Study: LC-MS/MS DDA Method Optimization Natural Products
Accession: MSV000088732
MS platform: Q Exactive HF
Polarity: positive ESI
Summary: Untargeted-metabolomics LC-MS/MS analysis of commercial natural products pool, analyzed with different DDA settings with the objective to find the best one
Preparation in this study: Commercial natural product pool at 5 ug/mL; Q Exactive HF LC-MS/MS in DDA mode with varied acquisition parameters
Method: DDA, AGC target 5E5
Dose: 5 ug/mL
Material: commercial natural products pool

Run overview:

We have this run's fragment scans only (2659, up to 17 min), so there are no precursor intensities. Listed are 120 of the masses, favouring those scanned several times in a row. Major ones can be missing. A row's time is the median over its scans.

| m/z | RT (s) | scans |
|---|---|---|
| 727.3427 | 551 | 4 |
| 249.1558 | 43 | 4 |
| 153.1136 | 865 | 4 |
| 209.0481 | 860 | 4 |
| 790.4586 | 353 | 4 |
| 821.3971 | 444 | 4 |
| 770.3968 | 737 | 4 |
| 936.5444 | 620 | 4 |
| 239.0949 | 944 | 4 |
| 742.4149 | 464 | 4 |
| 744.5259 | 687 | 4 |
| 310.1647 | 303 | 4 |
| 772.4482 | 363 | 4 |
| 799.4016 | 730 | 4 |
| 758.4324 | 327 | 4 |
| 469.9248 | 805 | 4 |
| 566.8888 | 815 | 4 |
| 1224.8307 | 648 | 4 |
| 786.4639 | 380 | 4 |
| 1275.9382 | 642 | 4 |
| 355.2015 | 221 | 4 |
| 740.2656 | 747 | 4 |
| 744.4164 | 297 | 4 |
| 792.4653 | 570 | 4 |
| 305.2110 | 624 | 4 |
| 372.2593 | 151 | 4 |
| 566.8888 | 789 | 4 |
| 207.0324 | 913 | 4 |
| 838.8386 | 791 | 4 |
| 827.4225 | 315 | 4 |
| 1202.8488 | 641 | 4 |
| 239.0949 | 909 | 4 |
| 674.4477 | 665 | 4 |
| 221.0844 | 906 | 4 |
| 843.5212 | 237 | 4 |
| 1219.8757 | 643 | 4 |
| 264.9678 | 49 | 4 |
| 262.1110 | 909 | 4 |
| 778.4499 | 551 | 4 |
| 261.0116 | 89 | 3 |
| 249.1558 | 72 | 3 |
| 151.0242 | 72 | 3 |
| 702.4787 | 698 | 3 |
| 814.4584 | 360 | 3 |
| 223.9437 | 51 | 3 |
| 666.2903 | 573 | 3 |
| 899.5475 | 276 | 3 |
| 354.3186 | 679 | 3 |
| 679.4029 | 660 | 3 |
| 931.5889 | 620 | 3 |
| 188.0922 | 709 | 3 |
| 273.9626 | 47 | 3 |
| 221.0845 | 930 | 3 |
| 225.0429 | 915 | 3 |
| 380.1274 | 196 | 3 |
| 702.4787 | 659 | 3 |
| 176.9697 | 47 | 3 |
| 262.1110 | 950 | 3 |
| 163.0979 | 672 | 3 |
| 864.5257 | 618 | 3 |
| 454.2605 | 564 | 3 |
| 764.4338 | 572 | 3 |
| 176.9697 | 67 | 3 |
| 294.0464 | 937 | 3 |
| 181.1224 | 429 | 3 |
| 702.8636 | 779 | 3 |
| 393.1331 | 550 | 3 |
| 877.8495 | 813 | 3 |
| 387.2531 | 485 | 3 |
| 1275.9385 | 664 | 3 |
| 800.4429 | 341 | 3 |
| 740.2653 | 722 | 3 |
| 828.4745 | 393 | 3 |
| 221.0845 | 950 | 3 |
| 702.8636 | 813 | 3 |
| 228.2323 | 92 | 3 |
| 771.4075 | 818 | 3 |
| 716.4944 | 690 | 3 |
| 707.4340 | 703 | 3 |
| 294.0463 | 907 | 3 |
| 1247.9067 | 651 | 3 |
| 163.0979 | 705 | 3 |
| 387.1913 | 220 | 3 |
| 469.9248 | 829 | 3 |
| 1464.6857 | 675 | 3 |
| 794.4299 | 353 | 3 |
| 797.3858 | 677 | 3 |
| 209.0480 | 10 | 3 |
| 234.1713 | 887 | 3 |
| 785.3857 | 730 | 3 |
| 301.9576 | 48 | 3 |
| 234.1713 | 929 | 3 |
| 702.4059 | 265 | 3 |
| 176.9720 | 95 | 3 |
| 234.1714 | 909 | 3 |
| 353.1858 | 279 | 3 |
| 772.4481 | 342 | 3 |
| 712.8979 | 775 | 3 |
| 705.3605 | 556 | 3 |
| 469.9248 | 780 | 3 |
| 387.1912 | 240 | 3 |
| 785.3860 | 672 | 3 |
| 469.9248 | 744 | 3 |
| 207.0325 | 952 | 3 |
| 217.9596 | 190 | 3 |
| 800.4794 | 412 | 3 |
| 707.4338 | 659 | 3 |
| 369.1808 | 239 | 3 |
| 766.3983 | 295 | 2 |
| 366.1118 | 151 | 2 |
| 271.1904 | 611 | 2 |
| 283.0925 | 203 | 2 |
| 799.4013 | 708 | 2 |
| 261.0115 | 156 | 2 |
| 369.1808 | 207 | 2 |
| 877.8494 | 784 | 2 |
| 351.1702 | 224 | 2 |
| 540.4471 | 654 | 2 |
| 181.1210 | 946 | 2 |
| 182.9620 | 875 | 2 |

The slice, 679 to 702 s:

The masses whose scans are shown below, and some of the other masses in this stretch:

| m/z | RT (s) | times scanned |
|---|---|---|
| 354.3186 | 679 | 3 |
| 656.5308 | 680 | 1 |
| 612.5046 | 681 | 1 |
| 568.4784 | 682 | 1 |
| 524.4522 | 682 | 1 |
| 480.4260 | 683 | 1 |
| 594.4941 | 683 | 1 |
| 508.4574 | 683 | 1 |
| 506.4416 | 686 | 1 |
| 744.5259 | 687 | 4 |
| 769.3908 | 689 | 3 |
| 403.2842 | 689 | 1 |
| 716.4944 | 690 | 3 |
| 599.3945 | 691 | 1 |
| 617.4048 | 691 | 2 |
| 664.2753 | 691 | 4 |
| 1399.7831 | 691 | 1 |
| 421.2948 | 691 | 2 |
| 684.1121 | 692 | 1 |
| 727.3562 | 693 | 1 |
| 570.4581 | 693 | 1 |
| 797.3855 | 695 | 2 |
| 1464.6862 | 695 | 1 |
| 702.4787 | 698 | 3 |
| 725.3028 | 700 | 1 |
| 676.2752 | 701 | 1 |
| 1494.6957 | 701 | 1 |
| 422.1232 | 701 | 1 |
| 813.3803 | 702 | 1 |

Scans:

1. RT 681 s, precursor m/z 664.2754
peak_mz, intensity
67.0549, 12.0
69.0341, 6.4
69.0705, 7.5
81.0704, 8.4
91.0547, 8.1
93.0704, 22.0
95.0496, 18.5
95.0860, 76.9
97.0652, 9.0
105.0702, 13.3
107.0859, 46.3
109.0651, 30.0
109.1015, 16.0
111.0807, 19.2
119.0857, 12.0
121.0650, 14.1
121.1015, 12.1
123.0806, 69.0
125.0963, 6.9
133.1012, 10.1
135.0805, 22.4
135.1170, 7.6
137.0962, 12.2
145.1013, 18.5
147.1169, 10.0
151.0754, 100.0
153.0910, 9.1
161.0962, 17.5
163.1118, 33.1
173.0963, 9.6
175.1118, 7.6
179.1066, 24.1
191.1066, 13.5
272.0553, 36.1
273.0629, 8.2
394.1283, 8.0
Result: The ion is C36H42NO11+. Estimated probability 0.93.
Peaks: m/z 394.1283 C22H20NO6+; m/z 272.0553 C14H10NO5+; m/z 191.1066 C12H15O2+; m/z 179.1066 C11H15O2+; m/z 175.1118 C12H15O+; m/z 173.0963 C12H13O+; m/z 163.1118 C11H15O+; m/z 161.0962 C11H13O+; m/z 153.0910 C9H13O2+; m/z 151.0754 C9H11O2+; m/z 147.1169 C11H15+; m/z 145.1013 C11H13+; m/z 137.0962 C9H13O+; m/z 135.1170 C10H15+; m/z 135.0805 C9H11O+; m/z 133.1012 C10H13+; m/z 125.0963 C8H13O+; m/z 123.0806 C8H11O+; m/z 121.1015 C9H13+; m/z 121.0650 C8H9O+; m/z 119.0857 C9H11+; m/z 111.0807 C7H11O+; m/z 109.1015 C8H13+; m/z 109.0651 C7H9O+; m/z 107.0859 C8H11+; m/z 105.0702 C8H9+; m/z 97.0652 C6H9O+; m/z 95.0860 C7H11+; m/z 95.0496 C6H7O+; m/z 93.0704 C7H9+; m/z 91.0547 C7H7+; m/z 81.0704 C6H9+; m/z 69.0705 C5H9+; m/z 69.0341 C4H5O+; m/z 67.0549 C5H7+

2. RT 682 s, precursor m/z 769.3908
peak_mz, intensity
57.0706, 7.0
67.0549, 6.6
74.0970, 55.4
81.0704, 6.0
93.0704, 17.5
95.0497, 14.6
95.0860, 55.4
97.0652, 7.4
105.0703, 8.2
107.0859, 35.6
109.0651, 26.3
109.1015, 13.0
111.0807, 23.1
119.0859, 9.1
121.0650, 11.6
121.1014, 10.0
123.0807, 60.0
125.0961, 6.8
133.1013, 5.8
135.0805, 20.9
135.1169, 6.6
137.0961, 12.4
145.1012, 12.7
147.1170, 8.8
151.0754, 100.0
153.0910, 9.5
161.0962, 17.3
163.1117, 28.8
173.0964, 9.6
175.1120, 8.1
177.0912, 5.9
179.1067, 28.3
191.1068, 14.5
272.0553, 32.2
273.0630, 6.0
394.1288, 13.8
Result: Likely formula C41H56N2O12 ([M+H]+, ion C41H57N2O12+). Estimated probability 0.86.
Candidates for C41H56N2O12 [M+H]+, with the chance of each: CCN(CC)C(=O)COc1cc2c(O)c3c(O)c(C)c4c(c13)C(=O)C(C)(OC=CC(OC)C(C)C(O)C(C)C(O)C(C)C(O)C(C)C=CC=C(C)C(=O)N2)O4: 0.29; CCCNCc1c2c(O)c3c(O)c(C)c4c(c3c1O)C(=O)C(C)(OC=CC(OC)C(C)C(OC(C)=O)C(C)C(O)C(C)C(O)C(C)C=CC=C(C)C(=O)N2)O4: 0.07; something else: 0.64
Peaks: m/z 394.1288 C22H20NO6+; m/z 272.0553 C14H10NO5+; m/z 191.1068 C12H15O2+; m/z 179.1067 C11H15O2+; m/z 177.0912 C11H13O2+; m/z 175.1120 C12H15O+; m/z 173.0964 C12H13O+; m/z 163.1117 C11H15O+; m/z 161.0962 C11H13O+; m/z 153.0910 C9H13O2+; m/z 151.0754 C9H11O2+; m/z 147.1170 C11H15+; m/z 145.1012 C11H13+; m/z 137.0961 C9H13O+; m/z 135.1169 C10H15+; m/z 135.0805 C9H11O+; m/z 133.1013 C10H13+; m/z 125.0961 C8H13O+; m/z 123.0807 C8H11O+; m/z 121.1014 C9H13+; m/z 121.0650 C8H9O+; m/z 119.0859 C9H11+; m/z 111.0807 C7H11O+; m/z 109.1015 C8H13+; m/z 109.0651 C7H9O+; m/z 107.0859 C8H11+; m/z 105.0703 C8H9+; m/z 97.0652 C6H9O+; m/z 95.0860 C7H11+; m/z 95.0497 C6H7O+; m/z 93.0704 C7H9+; m/z 81.0704 C6H9+; m/z 74.0970 C4H12N+; m/z 67.0549 C5H7+; m/z 57.0706 C4H9+

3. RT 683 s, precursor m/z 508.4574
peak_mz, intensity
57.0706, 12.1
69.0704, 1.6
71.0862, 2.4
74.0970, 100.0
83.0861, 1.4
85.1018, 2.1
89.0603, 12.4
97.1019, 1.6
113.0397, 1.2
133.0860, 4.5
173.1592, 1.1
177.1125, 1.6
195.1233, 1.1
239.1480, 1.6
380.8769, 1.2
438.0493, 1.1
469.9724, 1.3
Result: The ion is C28H62NO6+. Estimated probability 0.95. Likely class: Organooxygen compounds. A better scan would help confirm this.
Peaks: m/z 57.0706 C4H9+

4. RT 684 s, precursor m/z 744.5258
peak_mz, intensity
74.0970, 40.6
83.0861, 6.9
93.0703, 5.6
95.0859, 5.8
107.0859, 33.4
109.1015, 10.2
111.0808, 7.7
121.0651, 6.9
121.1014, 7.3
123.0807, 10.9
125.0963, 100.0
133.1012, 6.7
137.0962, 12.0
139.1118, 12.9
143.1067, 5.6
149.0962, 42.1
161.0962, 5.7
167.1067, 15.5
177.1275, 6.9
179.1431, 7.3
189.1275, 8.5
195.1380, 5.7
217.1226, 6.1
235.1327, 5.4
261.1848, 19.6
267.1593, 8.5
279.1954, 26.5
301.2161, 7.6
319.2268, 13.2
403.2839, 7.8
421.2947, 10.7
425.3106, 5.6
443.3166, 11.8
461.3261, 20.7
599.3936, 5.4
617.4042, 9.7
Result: The ion is C40H74NO11+. Estimated probability 0.99.
Peaks: m/z 425.3106 C21H45O8+; m/z 421.2947 C25H41O5+; m/z 403.2839 C25H39O4+; m/z 319.2268 C20H31O3+; m/z 301.2161 C20H29O2+; m/z 279.1954 C17H27O3+; m/z 267.1593 C15H23O4+; m/z 261.1848 C17H25O2+; m/z 235.1327 C14H19O3+; m/z 217.1226 C14H17O2+; m/z 195.1380 C12H19O2+; m/z 189.1275 C13H17O+; m/z 179.1431 C12H19O+; m/z 177.1275 C12H17O+; m/z 167.1067 C10H15O2+; m/z 161.0962 C11H13O+; m/z 149.0962 C10H13O+; m/z 143.1067 C8H15O2+; m/z 139.1118 C9H15O+; m/z 137.0962 C9H13O+; m/z 133.1012 C10H13+; m/z 125.0963 C8H13O+; m/z 123.0807 C8H11O+; m/z 121.1014 C9H13+; m/z 121.0651 C8H9O+; m/z 111.0808 C7H11O+; m/z 109.1015 C8H13+; m/z 107.0859 C8H11+; m/z 95.0859 C7H11+; m/z 93.0703 C7H9+; m/z 83.0861 C6H11+

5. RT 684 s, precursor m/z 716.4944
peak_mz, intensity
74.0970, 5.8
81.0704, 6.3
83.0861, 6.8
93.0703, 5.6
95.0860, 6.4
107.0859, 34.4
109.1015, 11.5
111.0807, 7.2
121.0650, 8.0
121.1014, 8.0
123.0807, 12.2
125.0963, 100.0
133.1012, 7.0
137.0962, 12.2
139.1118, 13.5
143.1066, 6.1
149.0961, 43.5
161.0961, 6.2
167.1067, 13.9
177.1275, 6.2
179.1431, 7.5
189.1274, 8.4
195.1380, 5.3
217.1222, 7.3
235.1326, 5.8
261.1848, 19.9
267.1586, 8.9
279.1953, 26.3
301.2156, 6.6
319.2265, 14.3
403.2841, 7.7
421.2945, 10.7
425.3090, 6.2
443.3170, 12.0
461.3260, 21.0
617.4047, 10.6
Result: Tentatively CCC1(C2OC(C3OC(CO)(OC)C(C)CC3C)CC2C)CCC(C2(C)CCC3(CC(O)C(C)C(C(C)C(OC)C(C)C(=O)OC)O3)O2)O1 or a related isomer (C38H66O11, [M+NH4]+). Estimated probability 0.52. Likely class: Fatty Acyls.
Candidates for C38H66O11 [M+NH4]+, with the chance of each: CCC1(C2OC(C3OC(CO)(OC)C(C)CC3C)CC2C)CCC(C2(C)CCC3(CC(O)C(C)C(C(C)C(OC)C(C)C(=O)OC)O3)O2)O1: 0.11; CCOC1(CO)OC(C2CC(C)C(C3(CC)CCC(C4(C)CCC5(CC(O)C(C)C(C(C)C(OC)C(C)C(=O)O)O5)O4)O3)O2)C(C)CC1C: 0.04; something else: 0.85
Peaks: m/z 617.4047 C36H57O8+; m/z 421.2945 C25H41O5+; m/z 319.2265 C20H31O3+; m/z 279.1953 C17H27O3+; m/z 267.1586 C15H23O4+; m/z 261.1848 C17H25O2+; m/z 235.1326 C14H19O3+; m/z 217.1222 C14H17O2+; m/z 195.1380 C12H19O2+; m/z 189.1274 C13H17O+; m/z 179.1431 C12H19O+; m/z 177.1275 C12H17O+; m/z 167.1067 C10H15O2+; m/z 161.0961 C11H13O+; m/z 149.0961 C10H13O+; m/z 143.1066 C8H15O2+; m/z 139.1118 C9H15O+; m/z 137.0962 C9H13O+; m/z 133.1012 C10H13+; m/z 125.0963 C8H13O+; m/z 123.0807 C8H11O+; m/z 121.1014 C9H13+; m/z 121.0650 C8H9O+; m/z 111.0807 C7H11O+; m/z 109.1015 C8H13+; m/z 107.0859 C8H11+; m/z 95.0860 C7H11+; m/z 93.0703 C7H9+; m/z 83.0861 C6H11+; m/z 81.0704 C6H9+

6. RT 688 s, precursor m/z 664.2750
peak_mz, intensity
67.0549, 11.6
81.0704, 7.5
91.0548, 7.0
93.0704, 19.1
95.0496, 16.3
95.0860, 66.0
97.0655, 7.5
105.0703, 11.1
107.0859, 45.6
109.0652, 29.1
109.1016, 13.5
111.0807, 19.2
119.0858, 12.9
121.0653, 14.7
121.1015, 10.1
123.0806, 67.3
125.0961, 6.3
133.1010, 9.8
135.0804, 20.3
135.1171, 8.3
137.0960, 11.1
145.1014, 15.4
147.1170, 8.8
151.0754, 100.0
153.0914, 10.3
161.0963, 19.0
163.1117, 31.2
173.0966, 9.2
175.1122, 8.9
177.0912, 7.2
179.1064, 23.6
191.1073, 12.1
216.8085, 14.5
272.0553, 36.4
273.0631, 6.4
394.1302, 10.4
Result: The ion is C36H42NO11+. Estimated probability 0.93.
Peaks: m/z 272.0553 C14H10NO5+; m/z 191.1073 C12H15O2+; m/z 179.1064 C11H15O2+; m/z 177.0912 C11H13O2+; m/z 175.1122 C12H15O+; m/z 173.0966 C12H13O+; m/z 163.1117 C11H15O+; m/z 161.0963 C11H13O+; m/z 153.0914 C9H13O2+; m/z 151.0754 C9H11O2+; m/z 147.1170 C11H15+; m/z 145.1014 C11H13+; m/z 137.0960 C9H13O+; m/z 135.1171 C10H15+; m/z 135.0804 C9H11O+; m/z 133.1010 C10H13+; m/z 125.0961 C8H13O+; m/z 123.0806 C8H11O+; m/z 121.1015 C9H13+; m/z 121.0653 C8H9O+; m/z 119.0858 C9H11+; m/z 111.0807 C7H11O+; m/z 109.1016 C8H13+; m/z 109.0652 C7H9O+; m/z 107.0859 C8H11+; m/z 105.0703 C8H9+; m/z 97.0655 C6H9O+; m/z 95.0860 C7H11+; m/z 95.0496 C6H7O+; m/z 93.0704 C7H9+; m/z 91.0548 C7H7+; m/z 81.0704 C6H9+; m/z 67.0549 C5H7+

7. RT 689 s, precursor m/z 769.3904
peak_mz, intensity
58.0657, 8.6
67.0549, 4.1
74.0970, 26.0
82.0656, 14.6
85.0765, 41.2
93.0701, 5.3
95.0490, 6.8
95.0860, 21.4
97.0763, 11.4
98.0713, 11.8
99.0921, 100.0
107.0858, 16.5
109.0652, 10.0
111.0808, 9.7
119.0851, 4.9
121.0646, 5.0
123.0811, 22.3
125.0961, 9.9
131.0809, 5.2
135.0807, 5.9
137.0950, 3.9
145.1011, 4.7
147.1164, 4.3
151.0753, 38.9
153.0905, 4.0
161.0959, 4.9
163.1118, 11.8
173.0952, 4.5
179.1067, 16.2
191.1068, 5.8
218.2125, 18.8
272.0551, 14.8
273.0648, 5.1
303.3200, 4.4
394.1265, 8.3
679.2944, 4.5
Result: Tentatively CCCNCc1c2c(O)c3c(O)c(C)c4c(c3c1O)C(=O)C(C)(OC=CC(OC)C(C)C(OC(C)=O)C(C)C(O)C(C)C(O)C(C)C=CC=C(C)C(=O)N2)O4 or a related isomer (C41H56N2O12, [M+H]+). Estimated probability 0.50.
Peaks: m/z 272.0551 C14H10NO5+; m/z 218.2125 C12H28NO2+; m/z 191.1068 C12H15O2+; m/z 179.1067 C11H15O2+; m/z 163.1118 C11H15O+; m/z 161.0959 C11H13O+; m/z 153.0905 C9H13O2+; m/z 151.0753 C9H11O2+; m/z 147.1164 C11H15+; m/z 145.1011 C11H13+; m/z 135.0807 C9H11O+; m/z 131.0809 C5H11N2O2+; m/z 125.0961 C8H13O+; m/z 123.0811 C8H11O+; m/z 121.0646 C8H9O+; m/z 119.0851 C9H11+; m/z 111.0808 C7H11O+; m/z 109.0652 C7H9O+; m/z 107.0858 C8H11+; m/z 99.0921 C5H11N2+; m/z 97.0763 C5H9N2+; m/z 95.0860 C7H11+; m/z 95.0490 C6H7O+; m/z 93.0701 C7H9+; m/z 85.0765 C4H9N2+; m/z 82.0656 C5H8N+; m/z 74.0970 C4H12N+; m/z 67.0549 C5H7+; m/z 58.0657 C3H8N+

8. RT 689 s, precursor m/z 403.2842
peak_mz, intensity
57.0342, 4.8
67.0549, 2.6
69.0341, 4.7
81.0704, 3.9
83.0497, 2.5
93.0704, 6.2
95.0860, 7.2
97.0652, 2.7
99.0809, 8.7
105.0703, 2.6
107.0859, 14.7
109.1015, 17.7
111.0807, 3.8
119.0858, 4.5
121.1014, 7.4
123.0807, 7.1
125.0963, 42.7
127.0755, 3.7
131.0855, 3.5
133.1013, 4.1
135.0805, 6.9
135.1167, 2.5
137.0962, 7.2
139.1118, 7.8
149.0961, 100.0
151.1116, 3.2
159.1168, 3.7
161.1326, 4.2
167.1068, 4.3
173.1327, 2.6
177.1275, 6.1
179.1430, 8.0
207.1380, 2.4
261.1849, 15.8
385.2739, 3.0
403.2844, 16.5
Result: The ion is C25H39O4+. Estimated probability 0.94.
Peaks: m/z 403.2844 precursor; m/z 261.1849 C17H25O2+; m/z 179.1430 C12H19O+; m/z 177.1275 C12H17O+; m/z 167.1068 C10H15O2+; m/z 161.1326 C12H17+; m/z 149.0961 C10H13O+; m/z 139.1118 C9H15O+; m/z 137.0962 C9H13O+; m/z 135.0805 C9H11O+; m/z 133.1013 C10H13+; m/z 125.0963 C8H13O+; m/z 123.0807 C8H11O+; m/z 121.1014 C9H13+; m/z 119.0858 C9H11+; m/z 109.1015 C8H13+; m/z 107.0859 C8H11+; m/z 99.0809 C6H11O+; m/z 95.0860 C7H11+; m/z 93.0704 C7H9+; m/z 69.0341 C4H5O+; m/z 57.0342 C3H5O+

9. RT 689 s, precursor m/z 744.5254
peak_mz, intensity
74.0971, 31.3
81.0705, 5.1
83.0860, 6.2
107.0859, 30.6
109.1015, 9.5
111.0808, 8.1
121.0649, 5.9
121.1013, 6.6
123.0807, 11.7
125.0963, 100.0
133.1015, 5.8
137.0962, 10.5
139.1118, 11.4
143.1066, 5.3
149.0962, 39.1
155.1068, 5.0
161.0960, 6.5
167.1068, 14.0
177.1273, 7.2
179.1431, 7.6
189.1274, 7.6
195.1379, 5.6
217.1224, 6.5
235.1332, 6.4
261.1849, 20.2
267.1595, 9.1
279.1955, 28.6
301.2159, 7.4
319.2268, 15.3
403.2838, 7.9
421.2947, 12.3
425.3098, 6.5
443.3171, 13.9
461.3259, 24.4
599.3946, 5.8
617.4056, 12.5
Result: The ion is C40H74NO11+. Estimated probability 0.99.
Peaks: m/z 421.2947 C25H41O5+; m/z 403.2838 C25H39O4+; m/z 319.2268 C20H31O3+; m/z 301.2159 C20H29O2+; m/z 279.1955 C17H27O3+; m/z 267.1595 C15H23O4+; m/z 261.1849 C17H25O2+; m/z 235.1332 C14H19O3+; m/z 217.1224 C14H17O2+; m/z 195.1379 C12H19O2+; m/z 189.1274 C13H17O+; m/z 179.1431 C12H19O+; m/z 177.1273 C12H17O+; m/z 167.1068 C10H15O2+; m/z 161.0960 C11H13O+; m/z 155.1068 C9H15O2+; m/z 149.0962 C10H13O+; m/z 143.1066 C8H15O2+; m/z 139.1118 C9H15O+; m/z 137.0962 C9H13O+; m/z 133.1015 C10H13+; m/z 125.0963 C8H13O+; m/z 123.0807 C8H11O+; m/z 121.1013 C9H13+; m/z 121.0649 C8H9O+; m/z 111.0808 C7H11O+; m/z 109.1015 C8H13+; m/z 107.0859 C8H11+; m/z 83.0860 C6H11+; m/z 81.0705 C6H9+

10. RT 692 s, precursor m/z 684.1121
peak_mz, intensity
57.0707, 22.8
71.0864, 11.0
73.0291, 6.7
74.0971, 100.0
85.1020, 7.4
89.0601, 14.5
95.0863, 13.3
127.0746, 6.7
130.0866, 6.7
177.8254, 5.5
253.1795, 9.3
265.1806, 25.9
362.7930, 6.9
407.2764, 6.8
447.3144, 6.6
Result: Small ions: 130.0866 C6H12NO2+, 89.0601 C4H9O2+. No formula scored well. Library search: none.

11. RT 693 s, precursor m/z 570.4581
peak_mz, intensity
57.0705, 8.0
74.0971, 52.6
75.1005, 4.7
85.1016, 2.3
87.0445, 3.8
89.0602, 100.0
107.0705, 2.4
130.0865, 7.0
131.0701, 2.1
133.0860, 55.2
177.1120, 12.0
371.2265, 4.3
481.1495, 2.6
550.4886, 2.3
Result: Ion formula probably C29H64NO9+. Estimated probability 0.83. Likely class: Organooxygen compounds.
Peaks: m/z 177.1120 C8H17O4+; m/z 133.0860 C6H13O3+; m/z 89.0602 C4H9O2+; m/z 57.0705 C4H9+

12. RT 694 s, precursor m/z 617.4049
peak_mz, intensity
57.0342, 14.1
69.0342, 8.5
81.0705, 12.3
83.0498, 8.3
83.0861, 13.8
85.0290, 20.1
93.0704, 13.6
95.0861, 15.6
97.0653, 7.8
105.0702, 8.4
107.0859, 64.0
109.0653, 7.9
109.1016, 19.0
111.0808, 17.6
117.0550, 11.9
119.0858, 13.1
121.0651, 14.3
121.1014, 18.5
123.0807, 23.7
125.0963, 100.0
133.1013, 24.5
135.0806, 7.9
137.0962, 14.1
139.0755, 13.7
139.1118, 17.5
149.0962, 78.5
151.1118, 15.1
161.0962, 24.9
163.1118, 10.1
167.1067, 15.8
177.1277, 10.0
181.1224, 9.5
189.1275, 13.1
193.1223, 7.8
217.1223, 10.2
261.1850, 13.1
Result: Ion formula probably C36H57O8+. Estimated probability 0.58.
Peaks: m/z 261.1850 C17H25O2+; m/z 217.1223 C14H17O2+; m/z 193.1223 C12H17O2+; m/z 189.1275 C13H17O+; m/z 181.1224 C11H17O2+; m/z 177.1277 C12H17O+; m/z 167.1067 C10H15O2+; m/z 163.1118 C11H15O+; m/z 161.0962 C11H13O+; m/z 151.1118 C10H15O+; m/z 149.0962 C10H13O+; m/z 139.1118 C9H15O+; m/z 139.0755 C8H11O2+; m/z 137.0962 C9H13O+; m/z 135.0806 C9H11O+; m/z 133.1013 C10H13+; m/z 125.0963 C8H13O+; m/z 123.0807 C8H11O+; m/z 121.1014 C9H13+; m/z 121.0651 C8H9O+; m/z 119.0858 C9H11+; m/z 117.0550 C5H9O3+; m/z 111.0808 C7H11O+; m/z 109.1016 C8H13+; m/z 109.0653 C7H9O+; m/z 107.0859 C8H11+; m/z 105.0702 C8H9+; m/z 97.0653 C6H9O+; m/z 95.0861 C7H11+; m/z 93.0704 C7H9+; m/z 85.0290 C4H5O2+; m/z 83.0861 C6H11+; m/z 83.0498 C5H7O+; m/z 81.0705 C6H9+; m/z 69.0342 C4H5O+; m/z 57.0342 C3H5O+

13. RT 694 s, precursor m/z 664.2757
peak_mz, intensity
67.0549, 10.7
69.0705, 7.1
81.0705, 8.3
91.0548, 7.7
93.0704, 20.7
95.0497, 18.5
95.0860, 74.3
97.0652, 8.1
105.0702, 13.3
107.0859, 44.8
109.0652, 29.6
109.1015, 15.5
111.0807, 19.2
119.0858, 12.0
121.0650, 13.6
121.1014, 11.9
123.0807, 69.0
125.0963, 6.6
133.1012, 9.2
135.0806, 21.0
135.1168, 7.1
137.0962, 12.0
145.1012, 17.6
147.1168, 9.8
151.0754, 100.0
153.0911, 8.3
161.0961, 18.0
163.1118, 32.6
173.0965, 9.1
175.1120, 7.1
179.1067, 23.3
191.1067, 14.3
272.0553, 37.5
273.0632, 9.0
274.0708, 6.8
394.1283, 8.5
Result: The ion is C36H42NO11+. Estimated probability 0.93.
Peaks: m/z 394.1283 C22H20NO6+; m/z 274.0708 C14H12NO5+; m/z 272.0553 C14H10NO5+; m/z 191.1067 C12H15O2+; m/z 179.1067 C11H15O2+; m/z 175.1120 C12H15O+; m/z 173.0965 C12H13O+; m/z 163.1118 C11H15O+; m/z 161.0961 C11H13O+; m/z 153.0911 C9H13O2+; m/z 151.0754 C9H11O2+; m/z 147.1168 C11H15+; m/z 145.1012 C11H13+; m/z 137.0962 C9H13O+; m/z 135.1168 C10H15+; m/z 135.0806 C9H11O+; m/z 133.1012 C10H13+; m/z 125.0963 C8H13O+; m/z 123.0807 C8H11O+; m/z 121.1014 C9H13+; m/z 121.0650 C8H9O+; m/z 119.0858 C9H11+; m/z 111.0807 C7H11O+; m/z 109.1015 C8H13+; m/z 109.0652 C7H9O+; m/z 107.0859 C8H11+; m/z 105.0702 C8H9+; m/z 97.0652 C6H9O+; m/z 95.0860 C7H11+; m/z 95.0497 C6H7O+; m/z 93.0704 C7H9+; m/z 91.0548 C7H7+; m/z 81.0705 C6H9+; m/z 69.0705 C5H9+; m/z 67.0549 C5H7+

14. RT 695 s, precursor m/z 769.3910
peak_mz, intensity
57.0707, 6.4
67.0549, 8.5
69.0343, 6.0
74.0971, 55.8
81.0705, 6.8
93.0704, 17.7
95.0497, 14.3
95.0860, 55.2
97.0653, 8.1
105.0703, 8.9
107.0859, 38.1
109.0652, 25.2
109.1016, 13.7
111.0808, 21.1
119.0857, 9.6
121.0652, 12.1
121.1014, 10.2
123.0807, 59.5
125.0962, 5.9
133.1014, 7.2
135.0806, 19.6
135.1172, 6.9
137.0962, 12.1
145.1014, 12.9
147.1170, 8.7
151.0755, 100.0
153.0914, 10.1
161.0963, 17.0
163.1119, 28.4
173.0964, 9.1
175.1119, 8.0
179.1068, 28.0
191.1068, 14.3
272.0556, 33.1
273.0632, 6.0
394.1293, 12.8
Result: Likely formula C41H56N2O12 ([M+H]+, ion C41H57N2O12+). Estimated probability 0.86.
Candidates for C41H56N2O12 [M+H]+, with the chance of each: CCN(CC)C(=O)COc1cc2c(O)c3c(O)c(C)c4c(c13)C(=O)C(C)(OC=CC(OC)C(C)C(O)C(C)C(O)C(C)C(O)C(C)C=CC=C(C)C(=O)N2)O4: 0.29; CCCNCc1c2c(O)c3c(O)c(C)c4c(c3c1O)C(=O)C(C)(OC=CC(OC)C(C)C(OC(C)=O)C(C)C(O)C(C)C(O)C(C)C=CC=C(C)C(=O)N2)O4: 0.07; something else: 0.64
Peaks: m/z 394.1293 C22H20NO6+; m/z 272.0556 C14H10NO5+; m/z 191.1068 C12H15O2+; m/z 179.1068 C11H15O2+; m/z 175.1119 C12H15O+; m/z 173.0964 C12H13O+; m/z 163.1119 C11H15O+; m/z 161.0963 C11H13O+; m/z 153.0914 C9H13O2+; m/z 151.0755 C9H11O2+; m/z 147.1170 C11H15+; m/z 145.1014 C11H13+; m/z 137.0962 C9H13O+; m/z 135.1172 C10H15+; m/z 135.0806 C9H11O+; m/z 133.1014 C10H13+; m/z 125.0962 C8H13O+; m/z 123.0807 C8H11O+; m/z 121.1014 C9H13+; m/z 121.0652 C8H9O+; m/z 119.0857 C9H11+; m/z 111.0808 C7H11O+; m/z 109.1016 C8H13+; m/z 109.0652 C7H9O+; m/z 107.0859 C8H11+; m/z 105.0703 C8H9+; m/z 97.0653 C6H9O+; m/z 95.0860 C7H11+; m/z 95.0497 C6H7O+; m/z 93.0704 C7H9+; m/z 81.0705 C6H9+; m/z 74.0971 C4H12N+; m/z 69.0343 C4H5O+; m/z 67.0549 C5H7+; m/z 57.0707 C4H9+

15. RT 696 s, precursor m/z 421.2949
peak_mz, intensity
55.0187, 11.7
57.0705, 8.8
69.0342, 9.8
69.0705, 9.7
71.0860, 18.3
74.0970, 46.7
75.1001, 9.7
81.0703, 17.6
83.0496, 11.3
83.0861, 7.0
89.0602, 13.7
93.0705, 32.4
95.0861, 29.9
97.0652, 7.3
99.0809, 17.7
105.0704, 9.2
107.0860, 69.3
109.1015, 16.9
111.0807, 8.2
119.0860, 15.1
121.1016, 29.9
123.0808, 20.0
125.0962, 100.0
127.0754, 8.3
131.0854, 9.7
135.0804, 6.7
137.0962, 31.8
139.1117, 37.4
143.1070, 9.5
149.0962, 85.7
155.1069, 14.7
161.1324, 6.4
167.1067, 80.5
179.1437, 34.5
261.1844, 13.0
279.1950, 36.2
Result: Ion formula probably C25H41O5+. Estimated probability 0.76.
Peaks: m/z 279.1950 C17H27O3+; m/z 261.1844 C17H25O2+; m/z 179.1437 C12H19O+; m/z 167.1067 C10H15O2+; m/z 161.1324 C12H17+; m/z 155.1069 C9H15O2+; m/z 149.0962 C10H13O+; m/z 143.1070 C8H15O2+; m/z 139.1117 C9H15O+; m/z 137.0962 C9H13O+; m/z 135.0804 C9H11O+; m/z 131.0854 C10H11+; m/z 127.0754 C7H11O2+; m/z 125.0962 C8H13O+; m/z 123.0808 C8H11O+; m/z 121.1016 C9H13+; m/z 119.0860 C9H11+; m/z 111.0807 C7H11O+; m/z 109.1015 C8H13+; m/z 107.0860 C8H11+; m/z 105.0704 C8H9+; m/z 99.0809 C6H11O+; m/z 97.0652 C6H9O+; m/z 95.0861 C7H11+; m/z 93.0705 C7H9+; m/z 83.0861 C6H11+; m/z 83.0496 C5H7O+; m/z 81.0703 C6H9+; m/z 71.0860 C5H11+; m/z 69.0705 C5H9+; m/z 69.0342 C4H5O+; m/z 57.0705 C4H9+; m/z 55.0187 C3H3O+

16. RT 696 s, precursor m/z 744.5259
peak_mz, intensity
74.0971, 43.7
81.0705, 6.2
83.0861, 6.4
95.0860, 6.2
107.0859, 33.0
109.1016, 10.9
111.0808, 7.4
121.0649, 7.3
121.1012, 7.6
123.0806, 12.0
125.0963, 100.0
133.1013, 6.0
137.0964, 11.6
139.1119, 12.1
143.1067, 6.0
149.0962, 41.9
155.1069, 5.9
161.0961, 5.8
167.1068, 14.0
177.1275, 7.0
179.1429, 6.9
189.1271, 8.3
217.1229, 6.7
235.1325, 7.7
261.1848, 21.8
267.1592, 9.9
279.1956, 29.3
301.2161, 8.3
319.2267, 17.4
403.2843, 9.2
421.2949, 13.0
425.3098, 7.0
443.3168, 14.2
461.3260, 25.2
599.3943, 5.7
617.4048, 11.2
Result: The ion is C40H74NO11+. Estimated probability 0.99.
Peaks: m/z 421.2949 C25H41O5+; m/z 403.2843 C25H39O4+; m/z 319.2267 C20H31O3+; m/z 301.2161 C20H29O2+; m/z 279.1956 C17H27O3+; m/z 267.1592 C15H23O4+; m/z 261.1848 C17H25O2+; m/z 235.1325 C14H19O3+; m/z 217.1229 C14H17O2+; m/z 189.1271 C13H17O+; m/z 179.1429 C12H19O+; m/z 177.1275 C12H17O+; m/z 167.1068 C10H15O2+; m/z 161.0961 C11H13O+; m/z 155.1069 C9H15O2+; m/z 149.0962 C10H13O+; m/z 143.1067 C8H15O2+; m/z 139.1119 C9H15O+; m/z 137.0964 C9H13O+; m/z 133.1013 C10H13+; m/z 125.0963 C8H13O+; m/z 123.0806 C8H11O+; m/z 121.1012 C9H13+; m/z 121.0649 C8H9O+; m/z 111.0808 C7H11O+; m/z 109.1016 C8H13+; m/z 107.0859 C8H11+; m/z 95.0860 C7H11+; m/z 83.0861 C6H11+; m/z 81.0705 C6H9+

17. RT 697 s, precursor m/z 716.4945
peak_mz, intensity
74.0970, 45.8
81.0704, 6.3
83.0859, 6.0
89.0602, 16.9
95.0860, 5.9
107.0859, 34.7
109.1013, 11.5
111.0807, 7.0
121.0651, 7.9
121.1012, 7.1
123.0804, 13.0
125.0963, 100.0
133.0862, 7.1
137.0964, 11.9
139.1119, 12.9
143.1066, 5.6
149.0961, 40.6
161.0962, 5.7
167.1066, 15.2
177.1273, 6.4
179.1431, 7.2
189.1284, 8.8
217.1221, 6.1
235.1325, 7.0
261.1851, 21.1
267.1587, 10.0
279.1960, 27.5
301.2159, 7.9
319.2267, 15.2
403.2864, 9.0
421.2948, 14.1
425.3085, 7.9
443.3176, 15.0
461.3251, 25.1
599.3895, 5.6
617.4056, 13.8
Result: The ion is C38H70NO11+. Estimated probability 0.99. Likely class: Fatty Acyls.
Peaks: m/z 617.4056 C36H57O8+; m/z 421.2948 C25H41O5+; m/z 319.2267 C20H31O3+; m/z 301.2159 C20H29O2+; m/z 279.1960 C17H27O3+; m/z 267.1587 C15H23O4+; m/z 261.1851 C17H25O2+; m/z 235.1325 C14H19O3+; m/z 217.1221 C14H17O2+; m/z 189.1284 C13H17O+; m/z 179.1431 C12H19O+; m/z 177.1273 C12H17O+; m/z 167.1066 C10H15O2+; m/z 161.0962 C11H13O+; m/z 149.0961 C10H13O+; m/z 143.1066 C8H15O2+; m/z 139.1119 C9H15O+; m/z 137.0964 C9H13O+; m/z 125.0963 C8H13O+; m/z 123.0804 C8H11O+; m/z 121.1012 C9H13+; m/z 121.0651 C8H9O+; m/z 111.0807 C7H11O+; m/z 109.1013 C8H13+; m/z 107.0859 C8H11+; m/z 95.0860 C7H11+; m/z 83.0859 C6H11+; m/z 81.0704 C6H9+

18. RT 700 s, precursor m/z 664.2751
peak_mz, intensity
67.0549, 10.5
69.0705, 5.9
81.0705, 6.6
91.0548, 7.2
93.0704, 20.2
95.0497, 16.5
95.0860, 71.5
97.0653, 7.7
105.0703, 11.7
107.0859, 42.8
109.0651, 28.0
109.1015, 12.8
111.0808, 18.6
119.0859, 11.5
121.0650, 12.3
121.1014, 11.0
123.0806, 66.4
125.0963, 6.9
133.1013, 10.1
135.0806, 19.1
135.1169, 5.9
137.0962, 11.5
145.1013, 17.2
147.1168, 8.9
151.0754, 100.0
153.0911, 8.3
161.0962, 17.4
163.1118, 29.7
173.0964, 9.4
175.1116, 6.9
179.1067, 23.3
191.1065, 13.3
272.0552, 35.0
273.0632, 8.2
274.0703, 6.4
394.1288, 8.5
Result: The ion is C36H42NO11+. Estimated probability 0.93.
Peaks: m/z 394.1288 C22H20NO6+; m/z 272.0552 C14H10NO5+; m/z 191.1065 C12H15O2+; m/z 179.1067 C11H15O2+; m/z 175.1116 C12H15O+; m/z 173.0964 C12H13O+; m/z 163.1118 C11H15O+; m/z 161.0962 C11H13O+; m/z 153.0911 C9H13O2+; m/z 151.0754 C9H11O2+; m/z 147.1168 C11H15+; m/z 145.1013 C11H13+; m/z 137.0962 C9H13O+; m/z 135.1169 C10H15+; m/z 135.0806 C9H11O+; m/z 133.1013 C10H13+; m/z 125.0963 C8H13O+; m/z 123.0806 C8H11O+; m/z 121.1014 C9H13+; m/z 121.0650 C8H9O+; m/z 119.0859 C9H11+; m/z 111.0808 C7H11O+; m/z 109.1015 C8H13+; m/z 109.0651 C7H9O+; m/z 107.0859 C8H11+; m/z 105.0703 C8H9+; m/z 97.0653 C6H9O+; m/z 95.0860 C7H11+; m/z 95.0497 C6H7O+; m/z 93.0704 C7H9+; m/z 91.0548 C7H7+; m/z 81.0705 C6H9+; m/z 69.0705 C5H9+; m/z 67.0549 C5H7+

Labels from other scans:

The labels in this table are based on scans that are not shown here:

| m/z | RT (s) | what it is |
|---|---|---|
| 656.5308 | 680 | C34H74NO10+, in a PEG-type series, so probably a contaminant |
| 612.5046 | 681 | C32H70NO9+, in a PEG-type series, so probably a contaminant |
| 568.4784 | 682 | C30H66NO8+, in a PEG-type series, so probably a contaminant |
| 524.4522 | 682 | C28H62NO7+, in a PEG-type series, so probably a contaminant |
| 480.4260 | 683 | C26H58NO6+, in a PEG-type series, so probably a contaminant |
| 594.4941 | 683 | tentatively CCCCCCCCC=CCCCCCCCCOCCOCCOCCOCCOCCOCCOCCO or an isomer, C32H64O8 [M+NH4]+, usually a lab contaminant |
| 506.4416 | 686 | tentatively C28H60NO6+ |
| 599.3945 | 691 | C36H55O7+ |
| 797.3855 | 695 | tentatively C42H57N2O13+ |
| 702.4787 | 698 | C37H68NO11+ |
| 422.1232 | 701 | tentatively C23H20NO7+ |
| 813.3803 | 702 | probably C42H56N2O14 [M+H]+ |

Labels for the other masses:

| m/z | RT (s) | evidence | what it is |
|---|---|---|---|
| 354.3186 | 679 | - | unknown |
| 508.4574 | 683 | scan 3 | probably C28H62NO6+ |
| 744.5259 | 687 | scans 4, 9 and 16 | C40H74NO11+ |
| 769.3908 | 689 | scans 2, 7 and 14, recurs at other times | tentatively CCCNCc1c2c(O)c3c(O)c(C)c4c(c3c1O)C(=O)C(C)(OC=CC(OC)C(C)C(OC(C)=O)C(C)C(O)C(C)C(O)C(C)C=CC=C(C)C(=O)N2)O4 or an isomer, C41H56N2O12 [M+H]+ (perhaps background, or a peak's tail) |
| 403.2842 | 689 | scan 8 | C25H39O4+ |
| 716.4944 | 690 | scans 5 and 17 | tentatively CCC1(C2OC(C3OC(CO)(OC)C(C)CC3C)CC2C)CCC(C2(C)CCC3(CC(O)C(C)C(C(C)C(OC)C(C)C(=O)OC)O3)O2)O1 or an isomer, C38H66O11 [M+NH4]+ |
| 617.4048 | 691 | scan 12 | tentatively C36H57O8+ |
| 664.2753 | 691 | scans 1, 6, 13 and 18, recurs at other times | C36H42NO11+ (perhaps background, or a peak's tail) |
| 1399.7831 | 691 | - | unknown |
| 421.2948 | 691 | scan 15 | tentatively C25H41O5+ |
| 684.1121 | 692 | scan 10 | unknown |
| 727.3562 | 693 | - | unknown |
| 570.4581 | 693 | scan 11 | tentatively C29H64NO9+ |
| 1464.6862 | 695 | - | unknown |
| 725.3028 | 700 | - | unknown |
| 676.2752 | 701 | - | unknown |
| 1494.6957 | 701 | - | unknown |